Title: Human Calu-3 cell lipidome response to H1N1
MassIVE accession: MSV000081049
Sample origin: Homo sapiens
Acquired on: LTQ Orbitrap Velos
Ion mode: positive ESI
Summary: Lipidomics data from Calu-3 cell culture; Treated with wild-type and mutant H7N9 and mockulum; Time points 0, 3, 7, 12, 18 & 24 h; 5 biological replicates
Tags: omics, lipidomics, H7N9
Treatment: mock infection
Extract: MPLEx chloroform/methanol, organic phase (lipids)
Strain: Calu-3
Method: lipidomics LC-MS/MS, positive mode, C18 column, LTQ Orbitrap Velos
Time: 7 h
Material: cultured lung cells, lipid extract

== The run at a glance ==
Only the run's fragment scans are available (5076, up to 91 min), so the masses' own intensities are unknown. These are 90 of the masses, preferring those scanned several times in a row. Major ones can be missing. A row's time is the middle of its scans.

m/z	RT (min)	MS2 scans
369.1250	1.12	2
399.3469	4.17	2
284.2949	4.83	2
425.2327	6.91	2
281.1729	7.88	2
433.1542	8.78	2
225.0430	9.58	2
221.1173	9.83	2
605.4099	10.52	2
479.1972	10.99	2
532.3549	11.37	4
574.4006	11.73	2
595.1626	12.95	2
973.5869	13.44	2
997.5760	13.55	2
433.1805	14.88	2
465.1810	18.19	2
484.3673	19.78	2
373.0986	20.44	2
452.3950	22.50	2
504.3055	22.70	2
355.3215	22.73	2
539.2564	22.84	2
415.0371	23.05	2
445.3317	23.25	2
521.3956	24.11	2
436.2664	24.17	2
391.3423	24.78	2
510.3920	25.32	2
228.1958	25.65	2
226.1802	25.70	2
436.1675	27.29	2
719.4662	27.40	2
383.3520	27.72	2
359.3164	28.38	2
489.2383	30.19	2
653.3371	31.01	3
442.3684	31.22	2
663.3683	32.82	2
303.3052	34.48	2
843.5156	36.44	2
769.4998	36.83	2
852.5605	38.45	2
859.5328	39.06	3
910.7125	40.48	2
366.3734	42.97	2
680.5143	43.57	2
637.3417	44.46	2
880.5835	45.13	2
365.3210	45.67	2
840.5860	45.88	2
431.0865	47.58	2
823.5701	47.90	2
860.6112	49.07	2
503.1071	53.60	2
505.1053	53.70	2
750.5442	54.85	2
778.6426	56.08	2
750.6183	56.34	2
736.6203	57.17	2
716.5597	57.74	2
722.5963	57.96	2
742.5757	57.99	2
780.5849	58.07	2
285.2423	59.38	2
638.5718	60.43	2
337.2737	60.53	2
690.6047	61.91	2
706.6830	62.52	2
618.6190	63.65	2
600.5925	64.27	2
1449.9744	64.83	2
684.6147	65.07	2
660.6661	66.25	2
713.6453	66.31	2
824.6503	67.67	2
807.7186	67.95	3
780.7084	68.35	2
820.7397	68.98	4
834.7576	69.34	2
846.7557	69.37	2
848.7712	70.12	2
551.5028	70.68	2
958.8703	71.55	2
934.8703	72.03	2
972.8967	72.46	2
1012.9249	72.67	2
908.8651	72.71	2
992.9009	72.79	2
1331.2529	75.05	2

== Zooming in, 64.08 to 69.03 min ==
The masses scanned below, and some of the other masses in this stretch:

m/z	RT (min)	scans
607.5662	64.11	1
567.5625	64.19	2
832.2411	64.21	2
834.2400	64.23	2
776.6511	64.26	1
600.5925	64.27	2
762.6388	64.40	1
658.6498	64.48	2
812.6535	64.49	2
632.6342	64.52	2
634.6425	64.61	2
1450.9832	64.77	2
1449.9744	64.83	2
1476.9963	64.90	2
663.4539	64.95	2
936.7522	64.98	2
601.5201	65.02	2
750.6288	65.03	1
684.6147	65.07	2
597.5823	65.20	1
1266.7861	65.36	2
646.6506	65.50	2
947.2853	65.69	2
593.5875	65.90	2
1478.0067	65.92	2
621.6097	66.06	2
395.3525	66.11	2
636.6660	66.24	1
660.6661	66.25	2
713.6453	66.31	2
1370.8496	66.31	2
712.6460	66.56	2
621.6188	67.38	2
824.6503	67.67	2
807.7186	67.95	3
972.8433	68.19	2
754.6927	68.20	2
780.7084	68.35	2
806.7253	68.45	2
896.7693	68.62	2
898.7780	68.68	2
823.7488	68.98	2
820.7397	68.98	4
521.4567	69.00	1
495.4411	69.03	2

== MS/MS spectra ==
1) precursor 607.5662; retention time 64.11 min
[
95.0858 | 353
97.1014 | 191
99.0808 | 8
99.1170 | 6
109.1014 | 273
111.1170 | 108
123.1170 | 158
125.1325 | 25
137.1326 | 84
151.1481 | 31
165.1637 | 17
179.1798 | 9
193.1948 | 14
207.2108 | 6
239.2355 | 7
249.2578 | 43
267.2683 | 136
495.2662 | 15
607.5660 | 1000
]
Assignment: Ion formula C39H75O4+; adduct and structure open. Confidence 1.00. Class: Glycerolipids.
Annotated peaks:
95.0858: C7H11+
97.1014: C7H13+
109.1014: C8H13+
111.1170: C8H15+
123.1170: C9H15+
125.1325: C9H17+
137.1326: C10H17+
151.1481: C11H19+
165.1637: C12H21+
249.2578: C18H33+
267.2683: C18H35O+
607.5660: precursor

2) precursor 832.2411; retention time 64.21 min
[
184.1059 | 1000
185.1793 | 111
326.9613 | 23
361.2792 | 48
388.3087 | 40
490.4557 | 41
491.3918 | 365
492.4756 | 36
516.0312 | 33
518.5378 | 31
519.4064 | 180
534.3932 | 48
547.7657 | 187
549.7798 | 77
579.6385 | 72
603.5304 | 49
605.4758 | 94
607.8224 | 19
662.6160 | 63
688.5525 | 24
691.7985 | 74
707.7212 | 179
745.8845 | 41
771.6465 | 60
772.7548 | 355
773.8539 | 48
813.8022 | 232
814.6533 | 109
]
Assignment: Likely siloxane background ion. This scan alone may not settle the call. Confidence 0.93.

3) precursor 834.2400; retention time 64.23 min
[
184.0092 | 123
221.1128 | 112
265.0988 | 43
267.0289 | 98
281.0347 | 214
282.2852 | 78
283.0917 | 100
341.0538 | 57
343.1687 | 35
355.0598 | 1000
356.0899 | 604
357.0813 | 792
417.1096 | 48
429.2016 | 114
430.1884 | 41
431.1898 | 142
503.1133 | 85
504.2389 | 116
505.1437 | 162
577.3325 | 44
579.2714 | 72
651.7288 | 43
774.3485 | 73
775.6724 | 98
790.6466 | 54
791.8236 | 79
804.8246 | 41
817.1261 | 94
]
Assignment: Likely siloxane background ion. This scan alone may not settle the call. Confidence 0.93.

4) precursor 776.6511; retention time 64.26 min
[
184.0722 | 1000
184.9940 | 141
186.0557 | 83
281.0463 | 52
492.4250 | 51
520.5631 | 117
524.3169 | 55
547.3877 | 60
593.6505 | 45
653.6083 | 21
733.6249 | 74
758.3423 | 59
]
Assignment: Lipid: PC O-36:0 (C44H90NO7P, [M+H]+).

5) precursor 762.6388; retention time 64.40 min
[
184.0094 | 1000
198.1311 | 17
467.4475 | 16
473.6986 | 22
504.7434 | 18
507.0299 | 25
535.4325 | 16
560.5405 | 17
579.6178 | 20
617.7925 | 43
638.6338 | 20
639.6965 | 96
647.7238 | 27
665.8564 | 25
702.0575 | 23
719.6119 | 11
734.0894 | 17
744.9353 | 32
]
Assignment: Best ion formula, uncertain: C43H89NO7P+. This scan alone may not settle the call.

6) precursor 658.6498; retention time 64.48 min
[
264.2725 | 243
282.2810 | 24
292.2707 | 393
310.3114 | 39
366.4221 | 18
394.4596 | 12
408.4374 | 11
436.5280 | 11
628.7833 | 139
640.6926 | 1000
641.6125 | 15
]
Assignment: Best ion formula, uncertain: C44H84NO2+. Some main peaks are unassigned, so the spectrum may be mixed.

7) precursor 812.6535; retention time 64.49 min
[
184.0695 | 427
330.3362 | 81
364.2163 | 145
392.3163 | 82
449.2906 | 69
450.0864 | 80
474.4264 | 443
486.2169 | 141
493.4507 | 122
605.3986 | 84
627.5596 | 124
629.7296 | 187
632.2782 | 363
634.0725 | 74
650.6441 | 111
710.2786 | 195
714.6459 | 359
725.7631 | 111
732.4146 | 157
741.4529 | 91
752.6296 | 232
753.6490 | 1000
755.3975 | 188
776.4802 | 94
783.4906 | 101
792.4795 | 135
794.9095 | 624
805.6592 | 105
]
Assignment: Best ion formula, uncertain: C47H91NO7P+.

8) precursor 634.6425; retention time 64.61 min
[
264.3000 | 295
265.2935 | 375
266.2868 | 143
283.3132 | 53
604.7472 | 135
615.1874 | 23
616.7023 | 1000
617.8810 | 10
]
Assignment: Best ion formula, uncertain: C42H82NO2+. What was isolated is the M+2 isotope of that ion.

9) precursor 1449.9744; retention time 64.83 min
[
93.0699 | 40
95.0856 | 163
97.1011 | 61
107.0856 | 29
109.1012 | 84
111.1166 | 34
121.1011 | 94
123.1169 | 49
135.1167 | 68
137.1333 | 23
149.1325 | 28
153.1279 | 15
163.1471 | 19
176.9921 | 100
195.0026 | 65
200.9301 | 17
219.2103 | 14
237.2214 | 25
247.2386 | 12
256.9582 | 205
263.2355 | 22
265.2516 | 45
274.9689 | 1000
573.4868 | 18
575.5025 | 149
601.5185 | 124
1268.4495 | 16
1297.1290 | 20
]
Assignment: Best ion formula, uncertain: C79H144NaO17P2+. Confidence 0.64.
Annotated peaks:
93.0699: C7H9+
95.0856: C7H11+
97.1011: C7H13+
109.1012: C8H13+
121.1011: C9H13+
123.1169: C9H15+
135.1167: C10H15+
176.9921: C3H7NaO5P+
195.0026: C3H9NaO6P+
256.9582: C3H8NaO8P2+
265.2516: C18H33O+
274.9689: C3H10NaO9P2+

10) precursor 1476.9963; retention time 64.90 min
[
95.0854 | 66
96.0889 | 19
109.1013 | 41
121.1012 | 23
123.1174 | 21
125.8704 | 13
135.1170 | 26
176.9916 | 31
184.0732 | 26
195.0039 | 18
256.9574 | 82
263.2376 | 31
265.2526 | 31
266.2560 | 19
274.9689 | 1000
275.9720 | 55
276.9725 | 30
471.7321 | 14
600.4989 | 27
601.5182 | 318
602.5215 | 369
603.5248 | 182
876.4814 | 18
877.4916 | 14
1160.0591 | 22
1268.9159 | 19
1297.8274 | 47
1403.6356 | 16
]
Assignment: Best ion formula, uncertain: C81H146NaO17P2+. What was isolated is the M+1 isotope of that ion. Confidence 0.67.

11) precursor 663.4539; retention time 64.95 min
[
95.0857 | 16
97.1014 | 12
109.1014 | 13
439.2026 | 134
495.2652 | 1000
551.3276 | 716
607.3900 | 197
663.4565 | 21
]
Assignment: [M+H]+ of C42H63O4P, probably Tris(2,4-di-tert-butylphenyl)phosphate, CC(C)(C)c1ccc(OP(=O)(Oc2ccc(C(C)(C)C)cc2C(C)(C)C)Oc2ccc(C(C)(C)C)cc2C(C)(C)C)c(C(C)(C)C)c1. Confidence 0.80. Class: Organic phosphoric acids and derivatives.
Annotated peaks:
439.2026: C26H32O4P+
495.2652: C30H40O4P+
551.3276: C34H48O4P+
607.3900: C38H56O4P+
663.4565: precursor
Candidates for C42H63O4P [M+H]+, with the chance of each:
Tris(2,4-di-tert-butylphenyl)phosphate, CC(C)(C)c1ccc(OP(=O)(Oc2ccc(C(C)(C)C)cc2C(C)(C)C)Oc2ccc(C(C)(C)C)cc2C(C)(C)C)c(C(C)(C)C)c1 (80%)
tris(3,5-ditert-butylphenyl) phosphate, CC(C)(C)c1cc(OP(=O)(Oc2cc(C(C)(C)C)cc(C(C)(C)C)c2)Oc2cc(C(C)(C)C)cc(C(C)(C)C)c2)cc(C(C)(C)C)c1 (4%)
none of these (16%)

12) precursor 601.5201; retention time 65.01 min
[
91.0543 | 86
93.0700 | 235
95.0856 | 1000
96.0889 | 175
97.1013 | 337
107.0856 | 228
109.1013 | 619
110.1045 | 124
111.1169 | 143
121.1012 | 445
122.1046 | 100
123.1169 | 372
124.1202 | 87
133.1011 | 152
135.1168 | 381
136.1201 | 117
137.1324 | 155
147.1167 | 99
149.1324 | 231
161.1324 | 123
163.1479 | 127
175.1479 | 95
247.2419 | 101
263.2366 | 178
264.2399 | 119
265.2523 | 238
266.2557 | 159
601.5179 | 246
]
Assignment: C39H69O4+; most likely C39H70O5 as [M+H-H2O]+. No structure assigned. Confidence 0.81.
Annotated peaks:
91.0543: C7H7+
93.0700: C7H9+
95.0856: C7H11+
97.1013: C7H13+
107.0856: C8H11+
109.1013: C8H13+
111.1169: C8H15+
121.1012: C9H13+
123.1169: C9H15+
133.1011: C10H13+
135.1168: C10H15+
137.1324: C10H17+
147.1167: C11H15+
149.1324: C11H17+
161.1324: C12H17+
163.1479: C12H19+
175.1479: C13H19+
247.2419: C18H31+
263.2366: C18H31O+
265.2523: C18H33O+
601.5179: precursor

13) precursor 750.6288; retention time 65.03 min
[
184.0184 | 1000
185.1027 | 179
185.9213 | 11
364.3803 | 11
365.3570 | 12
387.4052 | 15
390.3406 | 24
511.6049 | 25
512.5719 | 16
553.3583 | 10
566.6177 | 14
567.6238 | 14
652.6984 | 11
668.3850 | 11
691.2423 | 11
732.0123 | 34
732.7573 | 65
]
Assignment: Best ion formula, uncertain: C42H87NO7P+. What was isolated is the M+2 isotope of that ion.

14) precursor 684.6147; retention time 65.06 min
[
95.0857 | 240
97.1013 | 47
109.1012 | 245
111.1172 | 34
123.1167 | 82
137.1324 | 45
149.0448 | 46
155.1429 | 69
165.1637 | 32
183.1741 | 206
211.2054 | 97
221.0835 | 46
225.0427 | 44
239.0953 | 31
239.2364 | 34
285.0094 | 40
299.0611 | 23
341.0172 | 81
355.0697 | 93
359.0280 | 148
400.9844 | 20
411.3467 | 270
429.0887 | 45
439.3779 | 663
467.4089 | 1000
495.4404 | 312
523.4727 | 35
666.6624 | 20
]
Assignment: Lipid: TG 38:0 (C41H78O6, [M+NH4]+).
Annotated peaks:
95.0857: C7H11+
97.1013: C7H13+
109.1012: C8H13+
123.1167: C9H15+
137.1324: C10H17+
149.0448: C5H9O5+
155.1429: C10H19O+
183.1741: C12H23O+
211.2054: C14H27O+
411.3467: C25H47O4+
439.3779: C27H51O4+
467.4089: C29H55O4+
495.4404: C31H59O4+

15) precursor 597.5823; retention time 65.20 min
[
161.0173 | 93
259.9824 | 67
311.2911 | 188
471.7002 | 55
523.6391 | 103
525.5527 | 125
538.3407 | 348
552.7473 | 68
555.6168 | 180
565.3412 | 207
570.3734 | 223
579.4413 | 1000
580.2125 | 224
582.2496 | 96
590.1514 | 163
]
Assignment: Best ion formula, uncertain: C38H77O4+.

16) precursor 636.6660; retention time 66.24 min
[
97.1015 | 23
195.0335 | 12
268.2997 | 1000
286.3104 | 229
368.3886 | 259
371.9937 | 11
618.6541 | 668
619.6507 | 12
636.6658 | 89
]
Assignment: C42H86NO2+; most likely C42H85NO2 as [M+H]+. No structure assigned. Confidence 1.00.
Annotated peaks:
268.2997: C18H38N+
286.3104: C18H40NO+
368.3886: C24H50NO+
618.6541: C42H84NO+
636.6658: precursor
Candidates for C42H85NO2 [M+H]+, with the chance of each:
N-[(2S,3R)-3-hydroxyoctadecan-2-yl]tetracosanamide, CCCCCCCCCCCCCCCCCCCCCCCC(=O)NC(C)C(O)CCCCCCCCCCCCCCC (52%)
N-(1-hydroxyoctadecan-2-yl)tetracosanamide, CCCCCCCCCCCCCCCCCCCCCCCC(=O)NC(CO)CCCCCCCCCCCCCCCC (5%)
none of these (43%)

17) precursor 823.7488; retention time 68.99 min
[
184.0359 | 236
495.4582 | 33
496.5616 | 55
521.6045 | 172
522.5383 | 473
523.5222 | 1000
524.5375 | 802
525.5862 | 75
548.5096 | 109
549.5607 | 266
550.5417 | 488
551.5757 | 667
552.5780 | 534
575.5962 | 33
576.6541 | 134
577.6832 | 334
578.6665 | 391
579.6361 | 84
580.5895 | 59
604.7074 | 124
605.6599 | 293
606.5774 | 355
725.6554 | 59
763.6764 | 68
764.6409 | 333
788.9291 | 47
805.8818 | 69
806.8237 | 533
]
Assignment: Best ion formula, uncertain: C50H99N2O6+. Another ion of the same compound would help confirm this.

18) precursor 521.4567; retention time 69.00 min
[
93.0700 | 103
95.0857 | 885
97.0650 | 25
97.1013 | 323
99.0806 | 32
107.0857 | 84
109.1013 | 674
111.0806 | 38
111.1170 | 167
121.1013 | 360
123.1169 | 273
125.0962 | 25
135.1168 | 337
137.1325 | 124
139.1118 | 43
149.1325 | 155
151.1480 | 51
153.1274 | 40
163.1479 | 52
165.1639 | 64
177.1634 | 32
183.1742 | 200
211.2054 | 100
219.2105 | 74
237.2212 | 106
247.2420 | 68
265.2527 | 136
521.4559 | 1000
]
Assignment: Ion formula C33H61O4+; adduct and structure open. Confidence 1.00. Class: Glycerolipids.
Annotated peaks:
93.0700: C7H9+
95.0857: C7H11+
97.1013: C7H13+
107.0857: C8H11+
109.1013: C8H13+
111.0806: C7H11O+
111.1170: C8H15+
121.1013: C9H13+
123.1169: C9H15+
135.1168: C10H15+
137.1325: C10H17+
139.1118: C9H15O+
149.1325: C11H17+
151.1480: C11H19+
153.1274: C10H17O+
163.1479: C12H19+
165.1639: C12H21+
183.1742: C12H23O+
211.2054: C14H27O+
219.2105: C16H27+
237.2212: C16H29O+
247.2420: C18H31+
265.2527: C18H33O+
521.4559: precursor

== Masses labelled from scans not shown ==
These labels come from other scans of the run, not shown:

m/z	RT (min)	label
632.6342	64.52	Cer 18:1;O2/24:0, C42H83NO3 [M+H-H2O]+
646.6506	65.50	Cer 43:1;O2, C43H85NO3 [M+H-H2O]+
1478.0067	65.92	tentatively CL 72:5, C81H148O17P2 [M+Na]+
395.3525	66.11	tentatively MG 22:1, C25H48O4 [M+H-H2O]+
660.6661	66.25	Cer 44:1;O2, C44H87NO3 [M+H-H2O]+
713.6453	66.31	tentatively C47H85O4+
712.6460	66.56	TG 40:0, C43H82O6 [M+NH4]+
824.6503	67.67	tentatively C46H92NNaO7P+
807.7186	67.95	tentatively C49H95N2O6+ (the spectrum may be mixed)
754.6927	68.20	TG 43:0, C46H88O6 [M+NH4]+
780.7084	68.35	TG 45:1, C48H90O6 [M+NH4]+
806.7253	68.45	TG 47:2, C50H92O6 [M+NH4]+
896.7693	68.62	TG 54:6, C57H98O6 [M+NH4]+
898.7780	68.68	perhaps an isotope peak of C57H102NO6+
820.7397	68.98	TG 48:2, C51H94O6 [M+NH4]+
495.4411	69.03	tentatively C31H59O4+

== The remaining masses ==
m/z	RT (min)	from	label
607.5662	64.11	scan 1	C39H75O4+
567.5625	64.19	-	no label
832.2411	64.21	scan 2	probably a siloxane background ion
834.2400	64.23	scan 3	probably a siloxane background ion
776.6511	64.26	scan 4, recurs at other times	PC O-36:0, C44H90NO7P [M+H]+ (perhaps background, or a peak's tail)
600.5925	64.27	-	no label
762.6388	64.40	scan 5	tentatively C43H89NO7P+
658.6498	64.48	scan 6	tentatively C44H84NO2+ (the spectrum may be mixed)
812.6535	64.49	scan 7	tentatively C47H91NO7P+
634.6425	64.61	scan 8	perhaps an isotope peak of C42H82NO2+
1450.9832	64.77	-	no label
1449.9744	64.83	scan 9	tentatively C79H144NaO17P2+
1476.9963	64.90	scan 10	perhaps an isotope peak of C81H146NaO17P2+
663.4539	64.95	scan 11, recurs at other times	likely Tris(2,4-di-tert-butylphenyl)phosphate, C42H63O4P [M+H]+, usually a lab contaminant (perhaps background, or a peak's tail)
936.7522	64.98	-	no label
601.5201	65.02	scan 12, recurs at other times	probably C39H70O5 [M+H-H2O]+ (perhaps background, or a peak's tail)
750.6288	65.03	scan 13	perhaps an isotope peak of C42H87NO7P+
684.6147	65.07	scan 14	TG 38:0, C41H78O6 [M+NH4]+
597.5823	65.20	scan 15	tentatively C38H77O4+
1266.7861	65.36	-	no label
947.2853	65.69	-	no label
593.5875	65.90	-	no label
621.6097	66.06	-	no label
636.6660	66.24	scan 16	probably C42H85NO2 [M+H]+
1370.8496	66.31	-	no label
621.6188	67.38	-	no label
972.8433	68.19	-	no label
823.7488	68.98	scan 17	tentatively C50H99N2O6+
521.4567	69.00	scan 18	C33H61O4+